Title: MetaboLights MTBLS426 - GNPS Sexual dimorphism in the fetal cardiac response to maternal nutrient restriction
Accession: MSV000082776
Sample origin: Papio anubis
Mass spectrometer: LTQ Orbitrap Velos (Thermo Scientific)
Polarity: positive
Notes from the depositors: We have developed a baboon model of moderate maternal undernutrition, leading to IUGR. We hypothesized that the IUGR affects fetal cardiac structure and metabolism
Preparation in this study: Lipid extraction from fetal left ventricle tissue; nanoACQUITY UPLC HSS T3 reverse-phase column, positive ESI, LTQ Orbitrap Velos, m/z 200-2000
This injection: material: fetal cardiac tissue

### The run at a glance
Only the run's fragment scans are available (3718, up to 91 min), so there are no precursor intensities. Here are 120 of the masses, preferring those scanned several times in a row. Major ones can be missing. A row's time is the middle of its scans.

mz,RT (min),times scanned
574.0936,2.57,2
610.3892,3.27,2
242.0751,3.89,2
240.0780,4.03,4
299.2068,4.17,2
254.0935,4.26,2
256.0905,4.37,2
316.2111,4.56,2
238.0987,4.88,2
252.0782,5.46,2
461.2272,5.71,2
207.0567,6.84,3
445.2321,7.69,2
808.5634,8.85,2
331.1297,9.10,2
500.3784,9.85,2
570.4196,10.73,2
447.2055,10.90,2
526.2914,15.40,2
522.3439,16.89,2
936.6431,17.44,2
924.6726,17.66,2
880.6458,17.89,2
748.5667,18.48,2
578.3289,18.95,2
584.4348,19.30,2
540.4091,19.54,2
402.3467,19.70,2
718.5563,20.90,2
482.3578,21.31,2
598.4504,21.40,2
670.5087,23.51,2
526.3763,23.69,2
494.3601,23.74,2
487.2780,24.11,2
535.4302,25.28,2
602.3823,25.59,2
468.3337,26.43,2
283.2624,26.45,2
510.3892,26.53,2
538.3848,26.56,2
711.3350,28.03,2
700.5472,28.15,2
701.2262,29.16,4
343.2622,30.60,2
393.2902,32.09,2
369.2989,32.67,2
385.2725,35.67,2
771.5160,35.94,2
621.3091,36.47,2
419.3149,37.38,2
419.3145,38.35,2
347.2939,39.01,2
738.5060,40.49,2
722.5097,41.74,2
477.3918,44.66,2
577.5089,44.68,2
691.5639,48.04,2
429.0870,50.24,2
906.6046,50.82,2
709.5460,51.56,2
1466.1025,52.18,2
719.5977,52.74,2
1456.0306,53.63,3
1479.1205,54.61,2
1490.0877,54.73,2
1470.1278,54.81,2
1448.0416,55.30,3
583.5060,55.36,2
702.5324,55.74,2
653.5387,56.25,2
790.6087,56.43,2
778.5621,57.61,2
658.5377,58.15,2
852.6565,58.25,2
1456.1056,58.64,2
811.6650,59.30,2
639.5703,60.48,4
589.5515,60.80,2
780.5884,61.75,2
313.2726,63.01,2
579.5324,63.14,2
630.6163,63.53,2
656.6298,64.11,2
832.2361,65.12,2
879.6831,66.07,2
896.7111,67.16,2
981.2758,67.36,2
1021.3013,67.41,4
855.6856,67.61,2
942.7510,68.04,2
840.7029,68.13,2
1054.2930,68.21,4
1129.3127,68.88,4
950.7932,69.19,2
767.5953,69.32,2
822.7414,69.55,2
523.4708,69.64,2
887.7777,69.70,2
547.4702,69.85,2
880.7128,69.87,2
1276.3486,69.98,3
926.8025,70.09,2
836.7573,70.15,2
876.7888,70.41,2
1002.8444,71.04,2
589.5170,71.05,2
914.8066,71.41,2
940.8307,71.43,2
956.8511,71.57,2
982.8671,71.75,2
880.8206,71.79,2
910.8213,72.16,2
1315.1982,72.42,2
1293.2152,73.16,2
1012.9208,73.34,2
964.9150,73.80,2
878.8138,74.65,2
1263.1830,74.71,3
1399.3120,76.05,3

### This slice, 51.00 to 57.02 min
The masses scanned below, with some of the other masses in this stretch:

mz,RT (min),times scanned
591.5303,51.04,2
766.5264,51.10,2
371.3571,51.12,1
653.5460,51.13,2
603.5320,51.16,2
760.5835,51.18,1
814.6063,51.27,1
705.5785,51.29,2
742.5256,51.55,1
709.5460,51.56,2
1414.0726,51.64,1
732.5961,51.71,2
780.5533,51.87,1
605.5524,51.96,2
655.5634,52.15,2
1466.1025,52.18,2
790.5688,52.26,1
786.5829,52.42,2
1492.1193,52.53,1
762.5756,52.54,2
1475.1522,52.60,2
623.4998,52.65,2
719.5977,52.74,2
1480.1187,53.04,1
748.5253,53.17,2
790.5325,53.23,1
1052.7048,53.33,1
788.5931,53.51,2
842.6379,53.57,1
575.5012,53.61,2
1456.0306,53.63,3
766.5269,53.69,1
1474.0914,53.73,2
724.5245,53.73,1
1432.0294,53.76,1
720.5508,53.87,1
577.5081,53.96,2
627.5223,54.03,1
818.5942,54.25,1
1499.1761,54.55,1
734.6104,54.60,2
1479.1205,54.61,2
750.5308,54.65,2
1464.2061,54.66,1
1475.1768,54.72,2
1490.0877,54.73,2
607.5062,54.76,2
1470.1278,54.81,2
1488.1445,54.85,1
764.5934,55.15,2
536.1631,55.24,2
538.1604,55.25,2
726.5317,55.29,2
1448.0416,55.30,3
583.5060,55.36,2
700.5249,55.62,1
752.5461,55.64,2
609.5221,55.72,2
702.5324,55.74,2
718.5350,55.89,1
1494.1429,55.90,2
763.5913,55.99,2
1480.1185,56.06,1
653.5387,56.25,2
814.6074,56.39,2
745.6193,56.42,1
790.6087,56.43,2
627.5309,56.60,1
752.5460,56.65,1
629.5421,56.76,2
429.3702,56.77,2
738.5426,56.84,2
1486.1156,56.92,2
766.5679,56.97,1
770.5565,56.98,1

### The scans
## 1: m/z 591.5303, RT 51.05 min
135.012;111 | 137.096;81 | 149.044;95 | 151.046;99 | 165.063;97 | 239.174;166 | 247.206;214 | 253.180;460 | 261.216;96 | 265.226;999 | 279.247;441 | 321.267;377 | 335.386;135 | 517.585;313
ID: The ion is C38H71O4+. A better scan would help confirm this. Much of the strong signal is not assigned to this ion.

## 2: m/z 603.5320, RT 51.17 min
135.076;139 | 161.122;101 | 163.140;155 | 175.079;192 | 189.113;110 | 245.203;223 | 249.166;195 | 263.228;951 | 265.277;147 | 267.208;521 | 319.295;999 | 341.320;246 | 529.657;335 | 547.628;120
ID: Best ion formula, uncertain: C39H71O4+. Much of the strong signal is not assigned to this ion.

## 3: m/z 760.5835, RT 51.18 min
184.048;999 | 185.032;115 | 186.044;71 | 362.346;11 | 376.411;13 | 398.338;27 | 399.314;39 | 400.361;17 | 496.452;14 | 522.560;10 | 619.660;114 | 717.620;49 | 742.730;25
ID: Likely the lipid PC 34:1 (C42H82NO8P, [M+H]+). Confidence 0.71.
Peaks: 185.032: C7H7NO5+•

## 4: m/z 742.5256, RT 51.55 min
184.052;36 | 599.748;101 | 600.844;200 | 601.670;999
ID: Best ion formula, uncertain: C41H75NO8P+. The selected precursor is its M+2 isotope peak.

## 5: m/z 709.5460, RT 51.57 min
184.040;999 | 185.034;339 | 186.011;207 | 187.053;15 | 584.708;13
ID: Best ion formula, uncertain: C37H78N2O8P+. Confidence 0.55.

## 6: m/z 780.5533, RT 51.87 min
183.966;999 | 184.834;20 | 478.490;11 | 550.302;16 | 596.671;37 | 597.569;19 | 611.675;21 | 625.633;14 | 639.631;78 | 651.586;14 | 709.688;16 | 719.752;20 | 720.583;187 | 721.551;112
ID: Best ion formula, uncertain: C44H79NO8P+. Much of the strong signal is not assigned to this ion.

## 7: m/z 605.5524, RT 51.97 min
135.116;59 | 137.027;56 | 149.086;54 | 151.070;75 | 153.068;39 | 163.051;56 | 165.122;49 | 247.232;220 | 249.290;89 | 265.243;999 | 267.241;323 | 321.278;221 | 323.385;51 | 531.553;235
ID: The ion is C39H73O4+. A better scan would help confirm this. Much of the strong signal is not assigned to this ion.

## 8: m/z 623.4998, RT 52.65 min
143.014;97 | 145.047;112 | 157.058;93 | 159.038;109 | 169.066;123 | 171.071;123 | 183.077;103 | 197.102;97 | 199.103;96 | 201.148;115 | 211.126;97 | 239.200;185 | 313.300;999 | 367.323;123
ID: The ion is C41H67O4+. A better scan would help confirm this. Much of the strong signal is not assigned to this ion.

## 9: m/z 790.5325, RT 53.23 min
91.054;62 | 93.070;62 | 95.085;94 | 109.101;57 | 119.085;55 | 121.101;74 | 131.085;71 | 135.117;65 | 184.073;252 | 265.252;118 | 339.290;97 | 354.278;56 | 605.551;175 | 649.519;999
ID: Best ion formula, uncertain: C45H77NO8P+. A better scan would help confirm this. Confidence 0.69.
Peaks: 649.519: C43H69O4+ (C2H8NO4P lost) | 605.551: C39H73O4+ (C6H4NO4P lost) | 354.278: C24H36NO+ | 339.290: C21H39O3+ | 265.252: C18H33O+ | 184.073: C5H15NO4P+ | 135.117: C10H15+ | 131.085: C10H11+ | 121.101: C9H13+ | 119.085: C9H11+ | 109.101: C8H13+ | 95.085: C7H11+ | 93.070: C7H9+ | 91.054: C7H7+

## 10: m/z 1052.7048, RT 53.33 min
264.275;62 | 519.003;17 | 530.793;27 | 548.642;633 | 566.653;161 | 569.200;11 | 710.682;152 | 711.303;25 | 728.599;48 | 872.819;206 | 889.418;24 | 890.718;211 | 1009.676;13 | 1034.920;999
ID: Best ion formula, uncertain: C54H102NO18+. Much of the strong signal is not assigned to this ion.

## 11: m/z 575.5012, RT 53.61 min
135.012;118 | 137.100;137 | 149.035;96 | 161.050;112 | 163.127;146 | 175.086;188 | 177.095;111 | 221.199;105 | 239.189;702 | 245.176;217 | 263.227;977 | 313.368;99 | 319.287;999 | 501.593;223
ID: The ion is C37H67O4+. A better scan would help confirm this. Much of the strong signal is not assigned to this ion.

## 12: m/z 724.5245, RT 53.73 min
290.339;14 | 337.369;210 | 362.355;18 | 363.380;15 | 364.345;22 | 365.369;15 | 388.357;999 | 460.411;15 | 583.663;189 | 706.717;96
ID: Candidate ion formulas, none certain: C41H75NO7P+, score 0.30. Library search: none.

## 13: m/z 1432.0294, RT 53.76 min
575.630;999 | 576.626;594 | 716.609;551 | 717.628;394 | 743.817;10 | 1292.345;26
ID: The ion is C78H149N2O16P2+. This ion alone may not settle the call. Much of the strong signal is not assigned to this ion.

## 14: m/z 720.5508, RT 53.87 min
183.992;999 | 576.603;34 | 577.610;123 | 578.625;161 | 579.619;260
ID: [M+NH4]+ of C39H75O8P; probably 1-palmitoyl-2-oleoyl-glycero-3-phosphoethanol, CCCCCCCCC=CCCCCCCCC(=O)OC(COC(=O)CCCCCCCCCCCCCCC)COP(=O)(O)OCC or a near isomer. Confidence 0.81. Likely class: Glycerophospholipids.
Structure candidates for C39H75O8P [M+NH4]+, most likely first: 1-palmitoyl-2-oleoyl-glycero-3-phosphoethanol, CCCCCCCCC=CCCCCCCCC(=O)OC(COC(=O)CCCCCCCCCCCCCCC)COP(=O)(O)OCC (0.33) | none of these (0.67)
Peaks: 183.992: C7H5O4P+•

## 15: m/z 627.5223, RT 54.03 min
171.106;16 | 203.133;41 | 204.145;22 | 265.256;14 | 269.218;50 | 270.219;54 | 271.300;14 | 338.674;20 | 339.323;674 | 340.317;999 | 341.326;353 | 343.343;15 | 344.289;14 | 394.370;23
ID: Best ion formula, uncertain: C41H69O4+. The selected precursor is its M+2 isotope peak.

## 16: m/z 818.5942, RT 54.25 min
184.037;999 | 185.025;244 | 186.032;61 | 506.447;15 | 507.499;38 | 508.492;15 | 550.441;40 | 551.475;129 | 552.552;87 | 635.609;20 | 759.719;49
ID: A weak lead: PC 40:6, C48H84NO8P, [M+H-H2O]+. The selected precursor is its M+2 isotope peak. Confidence 0.64.

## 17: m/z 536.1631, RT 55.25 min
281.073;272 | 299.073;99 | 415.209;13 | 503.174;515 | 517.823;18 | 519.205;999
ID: Likely siloxane background ion. A better scan would help confirm this. Confidence 0.93.

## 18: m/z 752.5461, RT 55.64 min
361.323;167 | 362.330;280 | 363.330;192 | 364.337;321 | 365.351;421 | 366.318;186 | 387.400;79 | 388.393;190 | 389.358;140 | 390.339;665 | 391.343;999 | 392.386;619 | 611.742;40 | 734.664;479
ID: Best ion formula, uncertain: C43H77NO7P+. The selected precursor is its M+2 isotope peak.

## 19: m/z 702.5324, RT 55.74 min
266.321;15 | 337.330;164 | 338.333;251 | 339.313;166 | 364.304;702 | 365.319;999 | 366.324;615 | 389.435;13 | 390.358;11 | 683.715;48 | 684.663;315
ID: Best ion formula, uncertain: C39H75NO7P+. The selected precursor is its M+2 isotope peak.

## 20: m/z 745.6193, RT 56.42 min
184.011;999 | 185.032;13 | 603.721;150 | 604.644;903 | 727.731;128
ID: Best ion formula, uncertain: C42H86N2O6P+.

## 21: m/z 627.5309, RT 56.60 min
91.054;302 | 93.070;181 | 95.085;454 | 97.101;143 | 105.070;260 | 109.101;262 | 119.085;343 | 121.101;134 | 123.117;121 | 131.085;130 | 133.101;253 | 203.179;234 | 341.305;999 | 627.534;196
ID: Likely formula C41H72O5 ([M+H-H2O]+, ion C41H71O4+). Confidence 0.95. Likely class: Glycerolipids.
Peaks: 627.534: precursor | 341.305: C21H41O3+ | 203.179: C15H23+ | 133.101: C10H13+ | 131.085: C10H11+ | 123.117: C9H15+ | 121.101: C9H13+ | 119.085: C9H11+ | 109.101: C8H13+ | 105.070: C8H9+ | 97.101: C7H13+ | 95.085: C7H11+ | 93.070: C7H9+ | 91.054: C7H7+

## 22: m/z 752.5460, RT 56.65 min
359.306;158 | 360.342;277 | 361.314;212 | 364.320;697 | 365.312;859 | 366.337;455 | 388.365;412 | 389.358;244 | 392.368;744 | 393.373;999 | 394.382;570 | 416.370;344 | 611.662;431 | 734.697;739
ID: Best ion formula, uncertain: C43H77NO7P+. The selected precursor is its M+2 isotope peak.

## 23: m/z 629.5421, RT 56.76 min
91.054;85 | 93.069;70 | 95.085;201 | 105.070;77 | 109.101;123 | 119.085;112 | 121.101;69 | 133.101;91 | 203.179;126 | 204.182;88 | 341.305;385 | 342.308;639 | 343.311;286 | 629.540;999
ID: Fragments with one fitting formula: 133.101 C10H13+, 121.101 C9H13+, 119.085 C9H11+, 109.101 C8H13+, 105.070 C8H9+, 95.085 C7H11+, 93.069 C7H9+, 91.054 C7H7+. Formula: undetermined. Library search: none.

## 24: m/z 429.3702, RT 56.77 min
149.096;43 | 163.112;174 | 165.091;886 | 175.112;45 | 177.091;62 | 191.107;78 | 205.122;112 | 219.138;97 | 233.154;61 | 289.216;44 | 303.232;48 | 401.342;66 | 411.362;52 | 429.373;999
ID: The ion is C29H49O2+. Confidence 0.99. Likely class: Prenol lipids.
Peaks: 429.373: precursor | 411.362: C29H47O+ (H2O lost) | 401.342: C27H45O2+ (C2H4 lost) | 303.232: C20H31O2+ (C9H18 lost) | 289.216: C19H29O2+ (C10H20 lost) | 233.154: C15H21O2+ (C14H28 lost) | 219.138: C14H19O2+ | 205.122: C13H17O2+ | 191.107: C12H15O2+ | 177.091: C11H13O2+ | 175.112: C12H15O+ | 165.091: C10H13O2+ | 163.112: C11H15O+ | 149.096: C10H13O+

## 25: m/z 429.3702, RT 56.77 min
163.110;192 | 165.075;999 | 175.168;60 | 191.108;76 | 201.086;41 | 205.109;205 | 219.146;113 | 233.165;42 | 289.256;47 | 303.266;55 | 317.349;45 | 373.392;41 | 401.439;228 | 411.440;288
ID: The ion is C29H49O2+. A better scan would help confirm this. Much of the strong signal is not assigned to this ion.

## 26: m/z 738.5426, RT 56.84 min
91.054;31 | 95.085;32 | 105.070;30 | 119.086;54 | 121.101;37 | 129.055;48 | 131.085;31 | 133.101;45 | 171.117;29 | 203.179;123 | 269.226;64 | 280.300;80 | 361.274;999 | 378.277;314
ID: The ion is C42H77NO7P+. Confidence 1.00. Likely class: Glycerophospholipids.
Peaks: 361.274: C23H37O3+ | 280.300: C19H38N+ | 269.226: C20H29+ | 203.179: C15H23+ | 133.101: C10H13+ | 129.055: C6H9O3+ | 119.086: C9H11+

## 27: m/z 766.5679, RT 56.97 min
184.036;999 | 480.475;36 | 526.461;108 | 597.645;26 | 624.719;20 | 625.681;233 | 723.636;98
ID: Best ion formula, uncertain: C44H81NO7P+. Confidence 0.86. Likely class: Glycerophospholipids.
Peaks: 526.461: C35H60NO2+ | 184.036: C4H11NO5P+

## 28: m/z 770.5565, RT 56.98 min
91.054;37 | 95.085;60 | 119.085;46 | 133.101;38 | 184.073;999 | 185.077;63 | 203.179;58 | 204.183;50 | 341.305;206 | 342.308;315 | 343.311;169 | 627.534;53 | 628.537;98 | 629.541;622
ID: Precursor loses C2H8NO4P to 629.541. Fragments with one fitting formula: 95.085 C7H11+. Formula: undetermined. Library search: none.

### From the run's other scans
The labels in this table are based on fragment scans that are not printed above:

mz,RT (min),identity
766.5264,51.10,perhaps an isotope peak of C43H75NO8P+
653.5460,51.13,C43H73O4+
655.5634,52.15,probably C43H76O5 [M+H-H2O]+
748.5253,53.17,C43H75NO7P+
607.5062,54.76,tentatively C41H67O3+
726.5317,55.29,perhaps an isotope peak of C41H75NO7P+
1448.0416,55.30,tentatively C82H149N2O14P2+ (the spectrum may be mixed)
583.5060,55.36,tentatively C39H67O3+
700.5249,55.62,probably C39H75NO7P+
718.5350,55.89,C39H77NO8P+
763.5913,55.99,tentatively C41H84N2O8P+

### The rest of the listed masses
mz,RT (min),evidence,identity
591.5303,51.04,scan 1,probably C38H71O4+ (the spectrum may be mixed)
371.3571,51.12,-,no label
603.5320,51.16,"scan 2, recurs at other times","tentatively C39H71O4+ (the spectrum may be mixed) (perhaps background, or a peak's tail)"
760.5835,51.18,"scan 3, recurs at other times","likely PC 34:1, C42H82NO8P [M+H]+ (perhaps background, or a peak's tail)"
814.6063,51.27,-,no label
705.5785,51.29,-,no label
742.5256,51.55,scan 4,perhaps an isotope peak of C41H75NO8P+
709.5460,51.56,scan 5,tentatively C37H78N2O8P+
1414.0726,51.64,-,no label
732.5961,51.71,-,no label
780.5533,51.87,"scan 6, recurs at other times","tentatively C44H79NO8P+ (the spectrum may be mixed) (perhaps background, or a peak's tail)"
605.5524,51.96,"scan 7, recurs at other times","probably C39H73O4+ (the spectrum may be mixed) (perhaps background, or a peak's tail)"
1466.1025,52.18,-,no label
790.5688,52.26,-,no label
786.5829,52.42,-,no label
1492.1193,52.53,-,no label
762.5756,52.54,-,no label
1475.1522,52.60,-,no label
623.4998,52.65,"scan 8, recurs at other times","probably C41H67O4+ (the spectrum may be mixed) (perhaps background, or a peak's tail)"
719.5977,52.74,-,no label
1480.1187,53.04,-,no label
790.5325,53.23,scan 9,tentatively C45H77NO8P+
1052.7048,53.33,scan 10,tentatively C54H102NO18+ (the spectrum may be mixed)
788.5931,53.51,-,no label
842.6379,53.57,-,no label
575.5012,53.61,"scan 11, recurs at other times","probably C37H67O4+ (the spectrum may be mixed) (perhaps background, or a peak's tail)"
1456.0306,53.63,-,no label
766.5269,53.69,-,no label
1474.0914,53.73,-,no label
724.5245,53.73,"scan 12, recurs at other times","no label (perhaps background, or a peak's tail)"
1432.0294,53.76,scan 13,probably C78H149N2O16P2+ (the spectrum may be mixed)
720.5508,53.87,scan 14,"likely 1-palmitoyl-2-oleoyl-glycero-3-phosphoethanol or an isomer, C39H75O8P [M+NH4]+"
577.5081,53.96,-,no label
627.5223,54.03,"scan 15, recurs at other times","perhaps an isotope peak of C41H69O4+ (perhaps background, or a peak's tail)"
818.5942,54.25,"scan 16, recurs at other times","perhaps an isotope peak of C48H83NO7P+ (perhaps background, or a peak's tail)"
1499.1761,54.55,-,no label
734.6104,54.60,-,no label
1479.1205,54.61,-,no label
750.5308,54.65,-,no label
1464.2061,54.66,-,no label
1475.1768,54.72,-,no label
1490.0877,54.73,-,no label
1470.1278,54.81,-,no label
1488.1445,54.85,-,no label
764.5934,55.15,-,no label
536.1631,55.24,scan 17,probably a siloxane background ion
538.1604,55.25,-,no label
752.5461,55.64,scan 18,perhaps an isotope peak of C43H77NO7P+
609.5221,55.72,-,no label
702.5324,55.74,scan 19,perhaps an isotope peak of C39H75NO7P+
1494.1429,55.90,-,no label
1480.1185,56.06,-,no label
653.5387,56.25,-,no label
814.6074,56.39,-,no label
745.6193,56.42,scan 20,tentatively C42H86N2O6P+
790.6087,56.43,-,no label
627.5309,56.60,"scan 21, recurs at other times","probably C41H72O5 [M+H-H2O]+ (perhaps background, or a peak's tail)"
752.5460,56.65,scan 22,perhaps an isotope peak of C43H77NO7P+
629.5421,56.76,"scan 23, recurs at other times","no label (perhaps background, or a peak's tail)"
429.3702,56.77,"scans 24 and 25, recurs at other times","C29H49O2+ (perhaps background, or a peak's tail)"
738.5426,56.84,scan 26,C42H77NO7P+
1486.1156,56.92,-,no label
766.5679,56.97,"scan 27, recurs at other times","tentatively C44H81NO7P+ (perhaps background, or a peak's tail)"
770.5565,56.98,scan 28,no label